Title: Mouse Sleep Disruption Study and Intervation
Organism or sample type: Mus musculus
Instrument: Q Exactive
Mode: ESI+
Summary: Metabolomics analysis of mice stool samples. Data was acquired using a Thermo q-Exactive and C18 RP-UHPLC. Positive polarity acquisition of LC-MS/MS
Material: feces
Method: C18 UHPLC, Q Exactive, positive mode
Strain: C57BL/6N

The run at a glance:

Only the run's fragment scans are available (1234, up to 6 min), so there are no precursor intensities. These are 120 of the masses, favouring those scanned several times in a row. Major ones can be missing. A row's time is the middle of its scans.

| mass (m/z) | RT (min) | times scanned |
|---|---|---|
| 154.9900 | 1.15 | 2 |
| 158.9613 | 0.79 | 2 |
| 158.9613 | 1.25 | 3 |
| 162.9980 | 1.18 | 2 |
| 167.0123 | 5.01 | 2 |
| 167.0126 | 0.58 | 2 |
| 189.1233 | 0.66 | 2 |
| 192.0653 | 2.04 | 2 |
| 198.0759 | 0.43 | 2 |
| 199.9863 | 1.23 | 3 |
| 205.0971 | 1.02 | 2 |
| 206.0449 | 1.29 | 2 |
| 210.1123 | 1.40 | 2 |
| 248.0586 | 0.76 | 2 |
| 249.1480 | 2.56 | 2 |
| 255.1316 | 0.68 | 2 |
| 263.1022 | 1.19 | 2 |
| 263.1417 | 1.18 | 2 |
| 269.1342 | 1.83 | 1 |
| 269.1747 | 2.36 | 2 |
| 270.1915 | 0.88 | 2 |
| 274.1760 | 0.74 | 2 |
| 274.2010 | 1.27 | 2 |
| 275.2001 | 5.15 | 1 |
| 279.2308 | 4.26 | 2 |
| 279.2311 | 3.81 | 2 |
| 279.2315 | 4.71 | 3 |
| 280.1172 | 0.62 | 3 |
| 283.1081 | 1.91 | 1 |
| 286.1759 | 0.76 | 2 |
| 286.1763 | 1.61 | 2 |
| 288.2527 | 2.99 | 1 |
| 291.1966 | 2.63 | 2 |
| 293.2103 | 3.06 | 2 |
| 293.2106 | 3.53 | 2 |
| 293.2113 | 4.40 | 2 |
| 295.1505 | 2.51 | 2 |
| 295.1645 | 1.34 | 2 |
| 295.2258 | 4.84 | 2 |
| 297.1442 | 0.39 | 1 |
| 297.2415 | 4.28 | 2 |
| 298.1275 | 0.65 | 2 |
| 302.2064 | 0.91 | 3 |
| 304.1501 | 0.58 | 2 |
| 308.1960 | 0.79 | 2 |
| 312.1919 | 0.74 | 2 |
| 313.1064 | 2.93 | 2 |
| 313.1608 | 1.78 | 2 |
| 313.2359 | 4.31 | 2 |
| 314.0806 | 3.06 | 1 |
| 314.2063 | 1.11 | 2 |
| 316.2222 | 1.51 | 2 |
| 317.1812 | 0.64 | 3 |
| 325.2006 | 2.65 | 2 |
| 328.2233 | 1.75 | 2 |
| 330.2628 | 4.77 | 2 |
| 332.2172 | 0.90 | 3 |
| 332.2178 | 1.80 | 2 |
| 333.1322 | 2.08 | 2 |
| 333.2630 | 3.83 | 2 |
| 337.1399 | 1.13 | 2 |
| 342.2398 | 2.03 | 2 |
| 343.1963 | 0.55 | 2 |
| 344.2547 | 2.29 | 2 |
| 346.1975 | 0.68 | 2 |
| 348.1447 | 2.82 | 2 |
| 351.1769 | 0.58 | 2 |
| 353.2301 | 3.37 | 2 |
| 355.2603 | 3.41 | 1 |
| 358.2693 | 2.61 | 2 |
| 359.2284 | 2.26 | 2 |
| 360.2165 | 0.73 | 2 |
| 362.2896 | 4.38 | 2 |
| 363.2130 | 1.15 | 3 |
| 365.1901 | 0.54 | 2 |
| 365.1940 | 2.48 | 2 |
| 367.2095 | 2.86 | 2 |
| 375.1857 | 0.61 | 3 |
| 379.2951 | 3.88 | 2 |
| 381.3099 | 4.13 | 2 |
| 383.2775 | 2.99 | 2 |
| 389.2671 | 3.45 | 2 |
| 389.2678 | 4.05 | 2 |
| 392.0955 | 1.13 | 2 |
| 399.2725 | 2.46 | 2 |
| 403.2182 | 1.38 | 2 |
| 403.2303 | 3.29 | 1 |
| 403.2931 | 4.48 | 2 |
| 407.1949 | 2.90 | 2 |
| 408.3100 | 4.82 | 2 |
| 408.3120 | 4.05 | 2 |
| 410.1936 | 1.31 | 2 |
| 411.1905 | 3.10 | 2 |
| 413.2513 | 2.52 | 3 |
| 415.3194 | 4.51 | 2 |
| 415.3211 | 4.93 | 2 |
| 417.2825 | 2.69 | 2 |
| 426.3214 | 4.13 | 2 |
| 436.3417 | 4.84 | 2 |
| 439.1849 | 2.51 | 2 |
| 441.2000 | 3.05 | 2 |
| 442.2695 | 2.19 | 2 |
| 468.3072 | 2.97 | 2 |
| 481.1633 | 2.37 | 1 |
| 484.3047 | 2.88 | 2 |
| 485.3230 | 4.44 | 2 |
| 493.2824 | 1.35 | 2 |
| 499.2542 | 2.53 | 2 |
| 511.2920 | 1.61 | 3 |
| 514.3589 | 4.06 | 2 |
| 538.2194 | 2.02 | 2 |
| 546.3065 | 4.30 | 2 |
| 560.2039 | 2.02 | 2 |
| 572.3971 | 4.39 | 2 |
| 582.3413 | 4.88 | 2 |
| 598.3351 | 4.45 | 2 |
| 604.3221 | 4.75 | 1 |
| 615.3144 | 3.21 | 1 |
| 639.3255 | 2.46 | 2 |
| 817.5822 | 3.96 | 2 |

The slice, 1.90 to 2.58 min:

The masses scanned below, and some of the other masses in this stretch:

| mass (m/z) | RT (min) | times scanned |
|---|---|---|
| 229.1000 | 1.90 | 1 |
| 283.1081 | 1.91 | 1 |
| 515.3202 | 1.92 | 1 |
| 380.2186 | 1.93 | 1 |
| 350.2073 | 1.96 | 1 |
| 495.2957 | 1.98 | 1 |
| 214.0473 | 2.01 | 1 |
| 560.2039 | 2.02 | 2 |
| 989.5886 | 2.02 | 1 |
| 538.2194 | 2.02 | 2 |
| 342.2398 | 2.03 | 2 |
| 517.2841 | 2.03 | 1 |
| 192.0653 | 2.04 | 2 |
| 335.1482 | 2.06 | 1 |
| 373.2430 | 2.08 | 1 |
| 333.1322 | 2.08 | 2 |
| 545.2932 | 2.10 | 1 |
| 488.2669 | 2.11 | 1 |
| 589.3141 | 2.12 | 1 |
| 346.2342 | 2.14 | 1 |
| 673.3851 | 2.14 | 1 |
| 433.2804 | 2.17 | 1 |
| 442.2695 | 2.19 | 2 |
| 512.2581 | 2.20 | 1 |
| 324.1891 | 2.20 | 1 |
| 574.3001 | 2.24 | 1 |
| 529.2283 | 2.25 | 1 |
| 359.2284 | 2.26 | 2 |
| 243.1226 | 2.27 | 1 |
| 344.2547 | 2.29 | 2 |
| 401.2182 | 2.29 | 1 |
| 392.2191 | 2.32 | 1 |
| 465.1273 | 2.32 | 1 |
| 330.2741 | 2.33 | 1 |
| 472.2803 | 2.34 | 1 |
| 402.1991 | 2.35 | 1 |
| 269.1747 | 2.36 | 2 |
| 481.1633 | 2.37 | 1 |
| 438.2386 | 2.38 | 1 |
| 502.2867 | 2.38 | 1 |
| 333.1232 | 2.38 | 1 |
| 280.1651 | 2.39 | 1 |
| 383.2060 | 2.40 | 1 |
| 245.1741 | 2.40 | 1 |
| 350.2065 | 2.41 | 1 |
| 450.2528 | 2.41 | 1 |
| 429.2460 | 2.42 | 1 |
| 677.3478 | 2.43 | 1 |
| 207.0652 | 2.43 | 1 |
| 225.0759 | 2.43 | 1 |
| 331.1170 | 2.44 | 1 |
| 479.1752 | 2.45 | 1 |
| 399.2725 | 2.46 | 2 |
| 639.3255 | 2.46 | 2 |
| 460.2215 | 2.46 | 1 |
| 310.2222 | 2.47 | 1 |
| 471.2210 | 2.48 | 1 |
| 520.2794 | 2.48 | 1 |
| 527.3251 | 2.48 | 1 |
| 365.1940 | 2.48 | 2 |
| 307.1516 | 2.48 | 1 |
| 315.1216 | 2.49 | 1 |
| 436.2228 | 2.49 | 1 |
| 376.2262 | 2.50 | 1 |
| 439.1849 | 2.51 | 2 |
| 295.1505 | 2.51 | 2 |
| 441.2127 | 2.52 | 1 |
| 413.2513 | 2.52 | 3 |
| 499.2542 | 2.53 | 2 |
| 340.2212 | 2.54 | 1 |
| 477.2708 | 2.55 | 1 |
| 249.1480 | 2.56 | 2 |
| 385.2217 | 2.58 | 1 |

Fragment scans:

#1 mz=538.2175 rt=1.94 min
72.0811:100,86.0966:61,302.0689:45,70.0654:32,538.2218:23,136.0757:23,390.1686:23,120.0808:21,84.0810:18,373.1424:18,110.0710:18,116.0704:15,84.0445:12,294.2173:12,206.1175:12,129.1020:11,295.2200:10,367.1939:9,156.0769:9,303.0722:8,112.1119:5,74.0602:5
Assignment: C25H36N3O8S+; most likely C25H35N3O8S as [M+H]+. No structure assigned. A better scan would help confirm this.
Peaks: 70.0654 C4H8N+; 72.0811 C4H10N+; 74.0602 C3H8NO+; 84.0445 C4H6NO+; 84.0810 C5H10N+; 86.0966 C5H12N+; 110.0710 C5H8N3+; 112.1119 C7H14N+; 116.0704 C5H10NO2+; 120.0808 C8H10N+; 129.1020 C6H13N2O+; 136.0757 C8H10NO+; 156.0769 C6H10N3O2+; 206.1175 C12H16NO2+; 294.2173 C16H28N3O2+; 295.2200 C17H31N2S+; 302.0689 C12H16NO6S+; 367.1939 C20H31O4S+; 538.2218 C25H36N3O8S+ (precursor)

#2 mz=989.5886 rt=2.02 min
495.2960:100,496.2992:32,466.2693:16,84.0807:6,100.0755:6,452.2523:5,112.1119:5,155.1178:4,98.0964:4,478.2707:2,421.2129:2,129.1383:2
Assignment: Ion formula probably C56H77N8O8+.
Peaks: 84.0807 C5H10N+; 100.0755 C5H10NO+; 112.1119 C7H14N+

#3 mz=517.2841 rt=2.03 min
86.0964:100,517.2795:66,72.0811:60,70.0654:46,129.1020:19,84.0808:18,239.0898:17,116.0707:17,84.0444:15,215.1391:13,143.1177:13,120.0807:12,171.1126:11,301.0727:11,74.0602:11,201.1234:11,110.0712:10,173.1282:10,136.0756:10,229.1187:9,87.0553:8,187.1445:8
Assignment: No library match. Formula: undetermined. Low-mass fragments fit 120.0807 C8H10N+, 116.0707 C5H10NO2+, 110.0712 C5H8N3+, 87.0553 C3H7N2O+, 86.0964 C5H12N+, 84.0808 C5H10N+, 84.0444 C4H6NO+, 74.0602 C3H8NO+, 72.0811 C4H10N+, 70.0654 C4H8N+. Often a marker: 86.0964 (leucine or isoleucine immonium), 84.0808 (lysine or pipecolate immonium), 70.0654 (proline immonium); isomers are possible.

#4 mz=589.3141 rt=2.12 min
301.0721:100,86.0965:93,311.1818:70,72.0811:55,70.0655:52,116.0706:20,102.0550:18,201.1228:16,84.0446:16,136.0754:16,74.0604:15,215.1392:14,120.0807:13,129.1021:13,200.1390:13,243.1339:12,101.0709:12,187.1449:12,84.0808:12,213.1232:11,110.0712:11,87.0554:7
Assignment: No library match. Formula: undetermined. Low-mass fragments fit 120.0807 C8H10N+, 116.0706 C5H10NO2+, 110.0712 C5H8N3+, 102.0550 C4H8NO2+, 101.0709 C4H9N2O+, 87.0554 C3H7N2O+, 86.0965 C5H12N+, 84.0808 C5H10N+, 84.0446 C4H6NO+, 74.0604 C3H8NO+, 72.0811 C4H10N+, 70.0655 C4H8N+. Often a marker: 86.0965 (leucine or isoleucine immonium), 84.0446 (glutamate or glutamine fragment), 70.0655 (proline immonium); isomers are possible.

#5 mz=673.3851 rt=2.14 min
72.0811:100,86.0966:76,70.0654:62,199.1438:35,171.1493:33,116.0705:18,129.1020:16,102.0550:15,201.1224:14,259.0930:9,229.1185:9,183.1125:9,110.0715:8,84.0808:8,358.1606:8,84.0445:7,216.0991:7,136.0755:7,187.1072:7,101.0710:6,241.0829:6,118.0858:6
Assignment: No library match. Formula: undetermined. Low-mass fragments fit 171.1493 C9H19N2O+, 118.0858 C5H12NO2+, 116.0705 C5H10NO2+, 102.0550 C4H8NO2+, 101.0710 C4H9N2O+, 86.0966 C5H12N+, 84.0808 C5H10N+, 84.0445 C4H6NO+, 72.0811 C4H10N+, 70.0654 C4H8N+. Often a marker: 86.0966 (leucine or isoleucine immonium), 70.0654 (proline immonium); isomers are possible.

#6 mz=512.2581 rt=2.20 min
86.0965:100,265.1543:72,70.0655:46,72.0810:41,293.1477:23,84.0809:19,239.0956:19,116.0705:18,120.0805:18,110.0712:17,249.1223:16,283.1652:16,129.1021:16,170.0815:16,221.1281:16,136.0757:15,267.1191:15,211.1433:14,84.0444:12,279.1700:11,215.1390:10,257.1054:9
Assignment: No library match. Formula: undetermined. Low-mass fragments fit 170.0815 C8H12NO3+, 136.0757 C8H10NO+, 120.0805 C8H10N+, 116.0705 C5H10NO2+, 86.0965 C5H12N+, 84.0809 C5H10N+, 84.0444 C4H6NO+, 72.0810 C4H10N+, 70.0655 C4H8N+. Often a marker: 136.0757 (tyrosine immonium), 120.0805 (phenylalanine immonium), 86.0965 (leucine or isoleucine immonium); isomers are possible.

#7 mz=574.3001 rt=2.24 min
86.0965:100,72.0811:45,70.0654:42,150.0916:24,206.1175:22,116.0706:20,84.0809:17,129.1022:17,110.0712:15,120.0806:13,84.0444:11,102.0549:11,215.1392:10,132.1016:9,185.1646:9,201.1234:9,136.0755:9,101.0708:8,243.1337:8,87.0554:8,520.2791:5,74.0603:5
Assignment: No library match. Formula: undetermined. Low-mass fragments fit 150.0916 C9H12NO+, 120.0806 C8H10N+, 116.0706 C5H10NO2+, 102.0549 C4H8NO2+, 101.0708 C4H9N2O+, 87.0554 C3H7N2O+, 86.0965 C5H12N+, 84.0809 C5H10N+, 84.0444 C4H6NO+, 72.0811 C4H10N+, 70.0654 C4H8N+. Often a marker: 86.0965 (leucine or isoleucine immonium), 84.0809 (lysine or pipecolate immonium), 70.0654 (proline immonium); isomers are possible.

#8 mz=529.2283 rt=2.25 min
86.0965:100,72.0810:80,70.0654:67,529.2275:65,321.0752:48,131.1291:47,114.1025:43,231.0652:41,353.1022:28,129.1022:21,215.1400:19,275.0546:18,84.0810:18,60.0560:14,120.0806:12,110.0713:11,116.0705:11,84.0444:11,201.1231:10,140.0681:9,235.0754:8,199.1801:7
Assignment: Ion formula probably C26H33N4O8+. A better scan would help confirm this.
Peaks: 70.0654 C4H8N+; 72.0810 C4H10N+; 84.0444 C4H6NO+; 84.0810 C5H10N+; 86.0965 C5H12N+; 110.0713 C5H8N3+; 114.1025 C5H12N3+; 116.0705 C5H10NO2+; 120.0806 C8H10N+; 129.1022 C6H13N2O+; 131.1291 C5H15N4+; 199.1801 C11H23N2O+; 201.1231 C9H17N2O3+; 215.1400 C10H19N2O3+; 235.0754 C16H11O2+; 275.0546 C14H11O6+; 321.0752 C19H13O5+; 353.1022 C20H17O6+; 529.2275 C26H33N4O8+ (precursor)

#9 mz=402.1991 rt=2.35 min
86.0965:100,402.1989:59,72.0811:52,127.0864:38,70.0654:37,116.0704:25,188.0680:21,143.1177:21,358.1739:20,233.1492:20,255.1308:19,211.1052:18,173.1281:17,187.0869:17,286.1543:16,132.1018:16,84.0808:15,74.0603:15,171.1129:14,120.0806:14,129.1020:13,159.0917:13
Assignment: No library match. Formula: undetermined. Low-mass fragments fit 171.1129 C8H15N2O2+, 159.0917 C10H11N2+, 120.0806 C8H10N+, 116.0704 C5H10NO2+, 86.0965 C5H12N+, 84.0808 C5H10N+, 74.0603 C3H8NO+, 72.0811 C4H10N+, 70.0654 C4H8N+. Often a marker: 86.0965 (leucine or isoleucine immonium), 84.0808 (lysine or pipecolate immonium), 70.0654 (proline immonium); isomers are possible.

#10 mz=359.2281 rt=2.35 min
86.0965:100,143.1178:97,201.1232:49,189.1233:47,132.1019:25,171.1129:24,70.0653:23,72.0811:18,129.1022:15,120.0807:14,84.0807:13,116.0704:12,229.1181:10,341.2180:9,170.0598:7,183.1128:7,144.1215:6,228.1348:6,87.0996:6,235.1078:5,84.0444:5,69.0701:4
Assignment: C16H31N4O5+; most likely C16H30N4O5 as [M+H]+. No structure assigned. Likely class: Polypeptides.
Peaks: 69.0701 C5H9+; 70.0653 C4H8N+; 72.0811 C4H10N+; 84.0444 C4H6NO+; 84.0807 C5H10N+; 86.0965 C5H12N+; 116.0704 C5H10NO2+; 120.0807 C8H10N+; 129.1022 C6H13N2O+; 132.1019 C6H14NO2+; 143.1178 C7H15N2O+; 170.0598 C11H8NO+; 171.1129 C8H15N2O2+; 183.1128 C9H15N2O2+; 189.1233 C8H17N2O3+; 201.1232 C9H17N2O3+; 228.1348 C10H18N3O3+; 229.1181 C10H17N2O4+; 341.2180 C16H29N4O4+ loss of H2O

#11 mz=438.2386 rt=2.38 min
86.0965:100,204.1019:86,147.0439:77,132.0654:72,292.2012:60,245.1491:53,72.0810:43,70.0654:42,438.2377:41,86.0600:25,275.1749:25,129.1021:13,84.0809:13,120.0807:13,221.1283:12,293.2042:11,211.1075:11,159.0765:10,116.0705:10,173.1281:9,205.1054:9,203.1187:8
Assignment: C25H32N3O4+; most likely C25H31N3O4 as [M+H]+. No structure assigned.
Structure candidates for C25H31N3O4 [M+H]+, most likely first: 0.29 Dicoumaroyl Spermidine, O=C(C=Cc1ccc(O)cc1)NCCCCNCCCNC(=O)C=Cc1ccc(O)cc1; 0.20 O=C1CC(c2ccc(O)cc2)NCCCN(C(=O)C=Cc2ccc(O)cc2)CCCCN1; 0.03 O=C1CC(c2ccc(O)cc2)NCCCCN(C(=O)C=Cc2ccc(O)cc2)CCCN1 (in silico); 0.48 none of these
Peaks: 70.0654 C4H8N+; 72.0810 C4H10N+; 84.0809 C5H10N+; 86.0600 C4H8NO+; 86.0965 C5H12N+; 116.0705 C5H10NO2+; 120.0807 C8H10N+; 129.1021 C6H13N2O+; 132.0654 C5H10NO3+; 147.0439 C9H7O2+; 159.0765 C6H11N2O3+; 173.1281 C8H17N2O2+; 203.1187 C12H15N2O+; 204.1019 C12H14NO2+; 211.1075 C10H15N2O3+; 221.1283 C12H17N2O2+; 245.1491 C11H21N2O4+; 275.1749 C16H23N2O2+; 292.2012 C16H26N3O2+; 438.2377 C25H32N3O4+ (precursor)

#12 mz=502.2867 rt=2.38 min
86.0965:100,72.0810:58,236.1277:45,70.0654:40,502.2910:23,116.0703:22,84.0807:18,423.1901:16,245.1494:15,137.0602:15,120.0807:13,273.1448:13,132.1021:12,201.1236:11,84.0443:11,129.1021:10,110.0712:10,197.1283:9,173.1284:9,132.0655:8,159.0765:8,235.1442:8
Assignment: C27H40N3O6+; most likely C27H39N3O6 as [M+H]+. No structure assigned.
Structure candidates for C27H39N3O6 [M+H]+, most likely first: 0.07 COc1cc(CCC(=O)NCCCCNCCCNC(=O)CCc2ccc(O)c(OC)c2)ccc1O (in silico); 0.03 COc1cc(CCC(=O)NCCCN(CCCCN)C(=O)CCc2ccc(O)c(OC)c2)ccc1O (in silico); 0.90 none of these
Peaks: 70.0654 C4H8N+; 72.0810 C4H10N+; 84.0443 C4H6NO+; 84.0807 C5H10N+; 86.0965 C5H12N+; 110.0712 C5H8N3+; 116.0703 C5H10NO2+; 120.0807 C8H10N+; 129.1021 C6H13N2O+; 132.0655 C5H10NO3+; 132.1021 C6H14NO2+; 137.0602 C8H9O2+; 159.0765 C6H11N2O3+; 173.1284 C8H17N2O2+; 197.1283 C10H17N2O2+; 201.1236 C9H17N2O3+; 235.1442 C13H19N2O2+; 236.1277 C13H18NO3+; 245.1494 C11H21N2O4+; 273.1448 C12H21N2O5+; 502.2910 C27H40N3O6+ (precursor)

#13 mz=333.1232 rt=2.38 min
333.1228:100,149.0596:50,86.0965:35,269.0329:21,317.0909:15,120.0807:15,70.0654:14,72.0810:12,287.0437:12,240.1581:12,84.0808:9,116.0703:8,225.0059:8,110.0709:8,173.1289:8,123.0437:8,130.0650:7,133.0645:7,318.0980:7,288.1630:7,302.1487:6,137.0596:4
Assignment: Ion formula probably C20H17N2O3+. A better scan would help confirm this.

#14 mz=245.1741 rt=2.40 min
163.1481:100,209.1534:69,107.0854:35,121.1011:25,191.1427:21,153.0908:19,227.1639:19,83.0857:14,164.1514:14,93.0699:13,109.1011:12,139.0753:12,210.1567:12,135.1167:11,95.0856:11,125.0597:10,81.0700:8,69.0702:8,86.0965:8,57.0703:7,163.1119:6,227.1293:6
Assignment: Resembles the [M+H]+ spectrum of 3-hydroxylauric acid (CCCCCCCCCC(O)CC(=O)O, m/z 217.1798); the precursor differs by +CO. So [M+H]+ of C13H24O4. Treat the relationship as a lead only.
Peaks: 81.0700 C6H9+; 83.0857 C6H11+; 93.0699 C7H9+; 95.0856 C7H11+; 107.0854 C8H11+; 109.1011 C8H13+; 121.1011 C9H13+; 125.0597 C7H9O2+; 135.1167 C10H15+; 163.1119 C11H15O+; 163.1481 C12H19+; 191.1427 C13H19O+ loss of 3 H2O; 209.1534 C13H21O2+ loss of 2 H2O; 227.1639 C13H23O3+ loss of H2O

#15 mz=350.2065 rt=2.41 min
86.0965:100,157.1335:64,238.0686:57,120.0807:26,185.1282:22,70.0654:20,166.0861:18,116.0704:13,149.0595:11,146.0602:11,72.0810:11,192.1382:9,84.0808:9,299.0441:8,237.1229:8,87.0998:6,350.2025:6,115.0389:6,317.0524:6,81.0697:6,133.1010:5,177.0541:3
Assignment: C18H28N3O4+; most likely C18H27N3O4 as [M+H]+. No structure assigned. Likely class: Polypeptides.
Structure candidates for C18H27N3O4 [M+H]+, most likely first: 0.08 Leu-Ala-Phe, CC(C)CC(N)C(=O)NC(C)C(=O)NC(Cc1ccccc1)C(=O)O; 0.04 Ala-Ile-Phe, CCC(C)C(NC(=O)C(C)N)C(=O)NC(Cc1ccccc1)C(=O)O; 0.88 none of these
Peaks: 70.0654 C4H8N+; 72.0810 C4H10N+; 81.0697 C6H9+; 84.0808 C5H10N+; 86.0965 C5H12N+; 115.0389 C5H7O3+; 116.0704 C5H10NO2+; 120.0807 C8H10N+; 133.1010 C10H13+; 146.0602 C9H8NO+; 149.0595 C9H9O2+; 157.1335 C8H17N2O+; 166.0861 C9H12NO2+; 185.1282 C9H17N2O2+; 192.1382 C12H18NO+; 237.1229 C12H17N2O3+

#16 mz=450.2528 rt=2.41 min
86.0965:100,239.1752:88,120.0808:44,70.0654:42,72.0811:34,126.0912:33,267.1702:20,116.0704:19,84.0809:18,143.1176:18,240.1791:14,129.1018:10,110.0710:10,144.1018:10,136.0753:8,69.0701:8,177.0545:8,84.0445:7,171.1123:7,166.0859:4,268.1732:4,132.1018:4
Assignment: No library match. Formula candidates: C22H36N5O3S+, score 0.16. Low-mass fragments fit 120.0808 C8H10N+, 116.0704 C5H10NO2+, 110.0710 C5H8N3+, 86.0965 C5H12N+, 84.0809 C5H10N+, 84.0445 C4H6NO+, 72.0811 C4H10N+, 70.0654 C4H8N+, 69.0701 C5H9+. Often a marker: 120.0808 (phenylalanine immonium), 86.0965 (leucine or isoleucine immonium), 84.0809 (lysine or pipecolate immonium); isomers are possible.

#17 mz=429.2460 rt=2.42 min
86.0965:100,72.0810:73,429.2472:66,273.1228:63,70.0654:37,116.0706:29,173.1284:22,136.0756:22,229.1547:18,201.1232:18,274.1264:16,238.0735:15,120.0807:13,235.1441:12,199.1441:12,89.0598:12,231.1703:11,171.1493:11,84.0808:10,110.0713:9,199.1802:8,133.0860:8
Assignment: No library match. Formula candidates: C18H33N6O6+, score 0.22. Low-mass fragments fit 171.1493 C9H19N2O+, 133.0860 C6H13O3+, 120.0807 C8H10N+, 116.0706 C5H10NO2+, 89.0598 C4H9O2+, 86.0965 C5H12N+, 84.0808 C5H10N+, 72.0810 C4H10N+, 70.0654 C4H8N+. Often a marker: 86.0965 (leucine or isoleucine immonium), 70.0654 (proline immonium); isomers are possible.

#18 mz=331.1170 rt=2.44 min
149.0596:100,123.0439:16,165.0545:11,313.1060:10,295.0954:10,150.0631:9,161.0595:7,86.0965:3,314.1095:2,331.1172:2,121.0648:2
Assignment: C18H19O6+; most likely C18H18O6 as [M+H]+. No structure assigned.
Structure candidates for C18H18O6 [M+H]+, most likely first: 0.13 3,4-bis[(3,4-dihydroxyphenyl)methyl]oxolan-2-one, O=C1OCC(Cc2ccc(O)c(O)c2)C1Cc1ccc(O)c(O)c1; 0.06 O=C1OCC(Cc2cc(O)cc(O)c2)C1Cc1cc(O)cc(O)c1 (in silico); 0.81 none of these
Peaks: 123.0439 C7H7O2+; 149.0596 C9H9O2+; 161.0595 C10H9O2+; 165.0545 C9H9O3+; 295.0954 C18H15O4+ loss of 2 H2O; 313.1060 C18H17O5+ loss of H2O; 331.1172 C18H19O6+ (precursor)

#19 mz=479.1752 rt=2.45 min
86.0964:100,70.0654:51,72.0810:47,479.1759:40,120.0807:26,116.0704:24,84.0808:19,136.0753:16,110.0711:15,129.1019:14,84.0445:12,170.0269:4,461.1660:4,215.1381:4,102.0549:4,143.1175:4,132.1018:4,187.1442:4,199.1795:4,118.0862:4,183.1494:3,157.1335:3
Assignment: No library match. Formula candidates: C20H22F3N8O3+, score 0.88. The first would be C20H21F3N8O3 as [M+H]+. Assuming C20H22F3N8O3+: fragment formulas: 461.1660 C20H20F3N8O2+, 170.0269 C5H2F2N5+, 136.0753 C8H10NO+, 129.1019 C6H13N2O+, 120.0807 C8H10N+, 116.0704 C5H10NO2+, 110.0711 C5H8N3+, 102.0549 C4H8NO2+, 86.0964 C5H12N+, 84.0808 C5H10N+, 84.0445 C4H6NO+, 72.0810 C4H10N+, 70.0654 C4H8N+.

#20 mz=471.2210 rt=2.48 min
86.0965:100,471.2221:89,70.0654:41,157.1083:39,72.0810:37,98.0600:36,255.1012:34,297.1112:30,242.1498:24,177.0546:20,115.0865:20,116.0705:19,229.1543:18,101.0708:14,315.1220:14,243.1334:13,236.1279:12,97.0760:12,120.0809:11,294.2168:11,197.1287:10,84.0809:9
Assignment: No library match. Formula: undetermined. Low-mass fragments fit 157.1083 C6H13N4O+, 120.0809 C8H10N+, 116.0705 C5H10NO2+, 115.0865 C5H11N2O+, 101.0708 C4H9N2O+, 97.0760 C5H9N2+, 86.0965 C5H12N+, 84.0809 C5H10N+, 72.0810 C4H10N+, 70.0654 C4H8N+. Often a marker: 86.0965 (leucine or isoleucine immonium), 70.0654 (proline immonium); isomers are possible.

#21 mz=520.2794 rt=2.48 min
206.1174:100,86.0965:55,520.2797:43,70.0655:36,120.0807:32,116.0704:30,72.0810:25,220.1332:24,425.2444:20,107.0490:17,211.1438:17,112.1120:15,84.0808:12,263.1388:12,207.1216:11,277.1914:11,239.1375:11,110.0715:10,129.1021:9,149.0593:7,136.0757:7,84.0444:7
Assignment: C22H42N5O7S+; most likely C22H41N5O7S as [M+H]+. No structure assigned. A better scan would help confirm this.
Peaks: 70.0655 C4H8N+; 72.0810 C4H10N+; 84.0444 C4H6NO+; 84.0808 C5H10N+; 86.0965 C5H12N+; 107.0490 C7H7O+; 110.0715 C5H8N3+; 112.1120 C7H14N+; 116.0704 C5H10NO2+; 120.0807 C8H10N+; 129.1021 C6H13N2O+; 136.0757 C8H10NO+; 149.0593 C9H9O2+; 206.1174 C12H16NO2+; 211.1438 C11H19N2O2+; 220.1332 C13H18NO2+; 263.1388 C14H19N2O3+; 277.1914 C16H25N2O2+; 520.2797 C22H42N5O7S+ (precursor)

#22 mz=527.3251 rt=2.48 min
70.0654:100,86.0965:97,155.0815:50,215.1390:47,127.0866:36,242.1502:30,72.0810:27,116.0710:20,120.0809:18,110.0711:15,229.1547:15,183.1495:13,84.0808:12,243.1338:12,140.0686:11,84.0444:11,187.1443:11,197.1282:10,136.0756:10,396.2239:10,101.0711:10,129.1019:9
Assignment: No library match. Formula: undetermined. Low-mass fragments fit 155.0815 C7H11N2O2+, 127.0866 C6H11N2O+, 120.0809 C8H10N+, 116.0710 C5H10NO2+, 110.0711 C5H8N3+, 101.0711 C4H9N2O+, 86.0965 C5H12N+, 84.0808 C5H10N+, 84.0444 C4H6NO+, 72.0810 C4H10N+, 70.0654 C4H8N+. Often a marker: 120.0809 (phenylalanine immonium), 110.0711 (histidine immonium), 86.0965 (leucine or isoleucine immonium); isomers are possible.

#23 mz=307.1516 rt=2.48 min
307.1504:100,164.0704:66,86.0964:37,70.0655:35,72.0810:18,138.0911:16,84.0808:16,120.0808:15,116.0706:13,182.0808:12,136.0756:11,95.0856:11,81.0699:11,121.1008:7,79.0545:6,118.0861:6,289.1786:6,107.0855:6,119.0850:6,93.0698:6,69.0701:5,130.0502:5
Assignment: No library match. Formula: undetermined. Low-mass fragments fit 130.0502 C5H8NO3+, 121.1008 C9H13+, 120.0808 C8H10N+, 119.0850 C9H11+, 118.0861 C5H12NO2+, 116.0706 C5H10NO2+, 107.0855 C8H11+, 95.0856 C7H11+, 93.0698 C7H9+, 86.0964 C5H12N+, 84.0808 C5H10N+, 81.0699 C6H9+, 79.0545 C6H7+, 72.0810 C4H10N+, 70.0655 C4H8N+, 69.0701 C5H9+. Often a marker: 120.0808 (phenylalanine immonium), 86.0964 (leucine or isoleucine immonium), 84.0808 (lysine or pipecolate immonium); isomers are possible.

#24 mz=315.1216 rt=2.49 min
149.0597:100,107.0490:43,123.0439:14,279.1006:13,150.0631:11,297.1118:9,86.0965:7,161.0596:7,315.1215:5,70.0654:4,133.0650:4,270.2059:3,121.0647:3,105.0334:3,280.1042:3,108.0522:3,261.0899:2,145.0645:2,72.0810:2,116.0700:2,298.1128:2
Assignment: C18H19O5+; most likely C18H18O5 as [M+H]+. No structure assigned.
Structure candidates for C18H18O5 [M+H]+, most likely first: 0.23 4-Hydroxyenterolactone, O=C1OCC(Cc2cccc(O)c2)C1Cc1ccc(O)c(O)c1; 0.20 4'-Hydroxyenterolactone, O=C1OCC(Cc2ccc(O)c(O)c2)C1Cc1cccc(O)c1; 0.06 5-Hydroxyenterolactone, O=C1OCC(Cc2cccc(O)c2)C1Cc1cc(O)cc(O)c1; 0.05 2'-Hydroxyenterolactone, O=C1OCC(Cc2cccc(O)c2O)C1Cc1cccc(O)c1; 0.46 none of these
Peaks: 107.0490 C7H7O+; 123.0439 C7H7O2+; 149.0597 C9H9O2+; 161.0596 C10H9O2+; 279.1006 C18H15O3+ loss of 2 H2O; 297.1118 C18H17O4+ loss of H2O; 315.1215 C18H19O5+ (precursor)

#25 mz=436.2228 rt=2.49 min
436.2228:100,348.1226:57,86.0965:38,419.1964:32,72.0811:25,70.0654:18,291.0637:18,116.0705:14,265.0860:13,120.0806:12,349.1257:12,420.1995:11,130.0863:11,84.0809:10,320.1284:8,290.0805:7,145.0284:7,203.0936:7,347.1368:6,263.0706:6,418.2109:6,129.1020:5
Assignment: C25H30N3O4+; most likely C25H29N3O4 as [M+H]+. No structure assigned.
Structure candidates for C25H29N3O4 [M+H]+, most likely first: 0.22 Cadabicine, O=C1C=Cc2ccc(O)c(c2)Oc2ccc(cc2)C=CC(=O)NCCCNCCCCN1; 0.06 O=C1C=Cc2ccc(cc2)Oc2cc(ccc2O)C=CC(=O)NCCCNCCCCN1 (in silico); 0.72 none of these
Peaks: 70.0654 C4H8N+; 72.0811 C4H10N+; 84.0809 C5H10N+; 86.0965 C5H12N+; 116.0705 C5H10NO2+; 120.0806 C8H10N+; 129.1020 C6H13N2O+; 130.0863 C6H12NO2+; 145.0284 C9H5O2+; 203.0936 C12H13NO2+•; 263.0706 C17H11O3+; 265.0860 C17H13O3+; 290.0805 C18H12NO3+; 320.1284 C20H18NO3+; 348.1226 C21H18NO4+ loss of C4H12N2; 418.2109 C25H28N3O3+ loss of H2O; 419.1964 C25H27N2O4+ loss of NH3; 436.2228 C25H30N3O4+ (precursor)

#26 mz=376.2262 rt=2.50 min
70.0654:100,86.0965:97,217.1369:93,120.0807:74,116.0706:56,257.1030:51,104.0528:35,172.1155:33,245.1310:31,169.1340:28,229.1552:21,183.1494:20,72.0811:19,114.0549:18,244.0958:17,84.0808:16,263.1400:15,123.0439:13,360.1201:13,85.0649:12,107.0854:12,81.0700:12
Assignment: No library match. Formula candidates: C17H34N3O4S+, score 0.18. Low-mass fragments fit 169.1340 C9H17N2O+, 120.0807 C8H10N+, 116.0706 C5H10NO2+, 114.0549 C5H8NO2+, 107.0854 C8H11+, 86.0965 C5H12N+, 85.0649 C5H9O+, 84.0808 C5H10N+, 81.0700 C6H9+, 72.0811 C4H10N+, 70.0654 C4H8N+. Often a marker: 120.0807 (phenylalanine immonium), 86.0965 (leucine or isoleucine immonium), 84.0808 (lysine or pipecolate immonium); isomers are possible.

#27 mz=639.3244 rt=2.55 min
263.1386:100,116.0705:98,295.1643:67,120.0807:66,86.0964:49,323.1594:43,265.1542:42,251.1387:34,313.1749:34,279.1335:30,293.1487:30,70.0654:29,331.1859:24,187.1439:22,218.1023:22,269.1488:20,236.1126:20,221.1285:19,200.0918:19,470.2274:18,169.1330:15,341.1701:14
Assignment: C30H47N4O11+; most likely C30H46N4O11 as [M+H]+. No structure assigned. Likely class: Carboxylic acids and derivatives.
Structure candidates for C30H46N4O11 [M+H]+, most likely first: 0.18 CC(C)CC(NC(=O)C(NCC(=O)C(O)C(O)C(O)CO)C(C)O)C(=O)NC(Cc1ccccc1)C(=O)N1CCCC1C(=O)O (in silico); 0.82 none of these
Peaks: 70.0654 C4H8N+; 86.0964 C5H12N+; 116.0705 C5H10NO2+; 120.0807 C8H10N+; 169.1330 C9H17N2O+; 187.1439 C9H19N2O2+; 200.0918 C9H14NO4+; 218.1023 C9H16NO5+; 221.1285 C12H17N2O2+; 236.1126 C9H18NO6+; 251.1387 C13H19N2O3+; 263.1386 C14H19N2O3+; 265.1542 C14H21N2O3+; 269.1488 C13H21N2O4+; 279.1335 C14H19N2O4+; 293.1487 C15H21N2O4+; 295.1643 C15H23N2O4+; 313.1749 C15H25N2O5+; 323.1594 C16H23N2O5+; 331.1859 C15H27N2O6+; 341.1701 C16H25N2O6+

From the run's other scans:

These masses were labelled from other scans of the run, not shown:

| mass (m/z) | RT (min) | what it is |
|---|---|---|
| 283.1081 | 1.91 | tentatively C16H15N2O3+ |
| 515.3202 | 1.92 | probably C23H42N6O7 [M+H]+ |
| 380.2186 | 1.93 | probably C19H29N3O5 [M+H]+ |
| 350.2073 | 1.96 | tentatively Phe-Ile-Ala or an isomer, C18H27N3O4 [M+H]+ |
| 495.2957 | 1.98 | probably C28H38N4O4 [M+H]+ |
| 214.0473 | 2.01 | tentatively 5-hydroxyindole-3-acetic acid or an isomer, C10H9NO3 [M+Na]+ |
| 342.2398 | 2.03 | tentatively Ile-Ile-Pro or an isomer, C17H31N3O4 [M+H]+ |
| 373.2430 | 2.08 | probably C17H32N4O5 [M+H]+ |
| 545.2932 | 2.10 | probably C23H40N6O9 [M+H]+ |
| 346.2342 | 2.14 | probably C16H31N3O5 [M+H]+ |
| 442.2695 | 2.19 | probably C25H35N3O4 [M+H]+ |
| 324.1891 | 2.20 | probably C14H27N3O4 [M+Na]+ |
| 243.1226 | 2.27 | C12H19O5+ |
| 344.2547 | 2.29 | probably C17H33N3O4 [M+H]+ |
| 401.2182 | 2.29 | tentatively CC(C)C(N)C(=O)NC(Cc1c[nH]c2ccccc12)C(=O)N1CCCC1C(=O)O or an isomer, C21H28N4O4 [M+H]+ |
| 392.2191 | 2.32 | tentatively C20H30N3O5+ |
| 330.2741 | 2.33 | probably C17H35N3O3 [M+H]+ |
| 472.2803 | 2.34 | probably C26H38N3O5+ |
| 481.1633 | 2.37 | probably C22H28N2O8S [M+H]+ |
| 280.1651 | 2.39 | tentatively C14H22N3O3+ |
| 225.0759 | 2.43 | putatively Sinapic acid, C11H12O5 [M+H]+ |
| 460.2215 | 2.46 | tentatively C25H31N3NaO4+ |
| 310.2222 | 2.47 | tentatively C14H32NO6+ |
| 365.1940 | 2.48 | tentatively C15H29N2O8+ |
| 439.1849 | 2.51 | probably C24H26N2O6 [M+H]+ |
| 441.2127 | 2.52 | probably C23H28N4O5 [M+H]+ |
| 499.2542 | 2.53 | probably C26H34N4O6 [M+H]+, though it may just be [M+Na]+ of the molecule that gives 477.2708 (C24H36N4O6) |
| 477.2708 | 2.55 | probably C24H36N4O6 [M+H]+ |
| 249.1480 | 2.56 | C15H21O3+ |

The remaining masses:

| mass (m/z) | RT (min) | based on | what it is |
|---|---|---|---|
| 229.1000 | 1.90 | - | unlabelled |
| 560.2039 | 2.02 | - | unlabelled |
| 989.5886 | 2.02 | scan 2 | tentatively C56H77N8O8+ |
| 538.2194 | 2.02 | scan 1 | probably C25H35N3O8S [M+H]+ |
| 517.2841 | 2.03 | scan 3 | unlabelled |
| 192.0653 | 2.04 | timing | probably [M+H]+ of the molecule that gives 214.0473 (tentatively 5-hydroxyindole-3-acetic acid or an isomer) |
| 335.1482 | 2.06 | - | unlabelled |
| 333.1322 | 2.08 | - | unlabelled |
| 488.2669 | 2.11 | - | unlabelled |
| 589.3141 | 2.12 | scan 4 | unlabelled |
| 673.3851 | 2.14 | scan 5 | unlabelled |
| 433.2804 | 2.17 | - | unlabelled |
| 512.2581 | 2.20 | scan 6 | unlabelled |
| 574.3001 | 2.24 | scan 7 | unlabelled |
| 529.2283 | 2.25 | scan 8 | tentatively C26H33N4O8+ |
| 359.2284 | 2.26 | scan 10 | probably C16H30N4O5 [M+H]+ |
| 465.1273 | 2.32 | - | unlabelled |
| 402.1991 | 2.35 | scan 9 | unlabelled |
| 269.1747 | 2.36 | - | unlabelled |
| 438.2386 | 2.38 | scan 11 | probably C25H31N3O4 [M+H]+ |
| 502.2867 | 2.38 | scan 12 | probably C27H39N3O6 [M+H]+ |
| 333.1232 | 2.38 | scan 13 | tentatively C20H17N2O3+ |
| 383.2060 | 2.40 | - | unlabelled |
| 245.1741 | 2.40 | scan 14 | probably C13H24O4 [M+H]+ |
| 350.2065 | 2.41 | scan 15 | probably C18H27N3O4 [M+H]+ |
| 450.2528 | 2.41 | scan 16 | unlabelled |
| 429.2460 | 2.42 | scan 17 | unlabelled |
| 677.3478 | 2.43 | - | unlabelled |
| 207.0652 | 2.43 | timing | probably [M+H-H2O]+ of the molecule that gives 225.0759 (putatively Sinapic acid) |
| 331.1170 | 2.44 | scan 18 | probably C18H18O6 [M+H]+ |
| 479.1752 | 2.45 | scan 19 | unlabelled |
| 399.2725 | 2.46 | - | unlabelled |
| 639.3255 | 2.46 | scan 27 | probably C30H46N4O11 [M+H]+ |
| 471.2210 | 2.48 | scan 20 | unlabelled |
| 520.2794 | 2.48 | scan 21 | probably C22H41N5O7S [M+H]+ |
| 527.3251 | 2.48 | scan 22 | unlabelled |
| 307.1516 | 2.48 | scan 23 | unlabelled |
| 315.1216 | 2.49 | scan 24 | probably C18H18O5 [M+H]+ |
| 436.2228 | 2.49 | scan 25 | probably C25H29N3O4 [M+H]+ |
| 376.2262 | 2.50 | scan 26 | unlabelled |
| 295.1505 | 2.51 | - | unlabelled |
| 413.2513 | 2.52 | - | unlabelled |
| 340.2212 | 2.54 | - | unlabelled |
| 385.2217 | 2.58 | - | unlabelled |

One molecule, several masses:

- At 2.01 min, 2 masses probably come from one molecule, tentatively 5-hydroxyindole-3-acetic acid or an isomer (C10H9NO3): 214.0473 [M+Na]+ and 192.0653 [M+H]+.
- At 2.43 min, 2 masses probably come from one molecule, putatively Sinapic acid (C11H12O5): 225.0759 [M+H]+ and 207.0652 [M+H-H2O]+.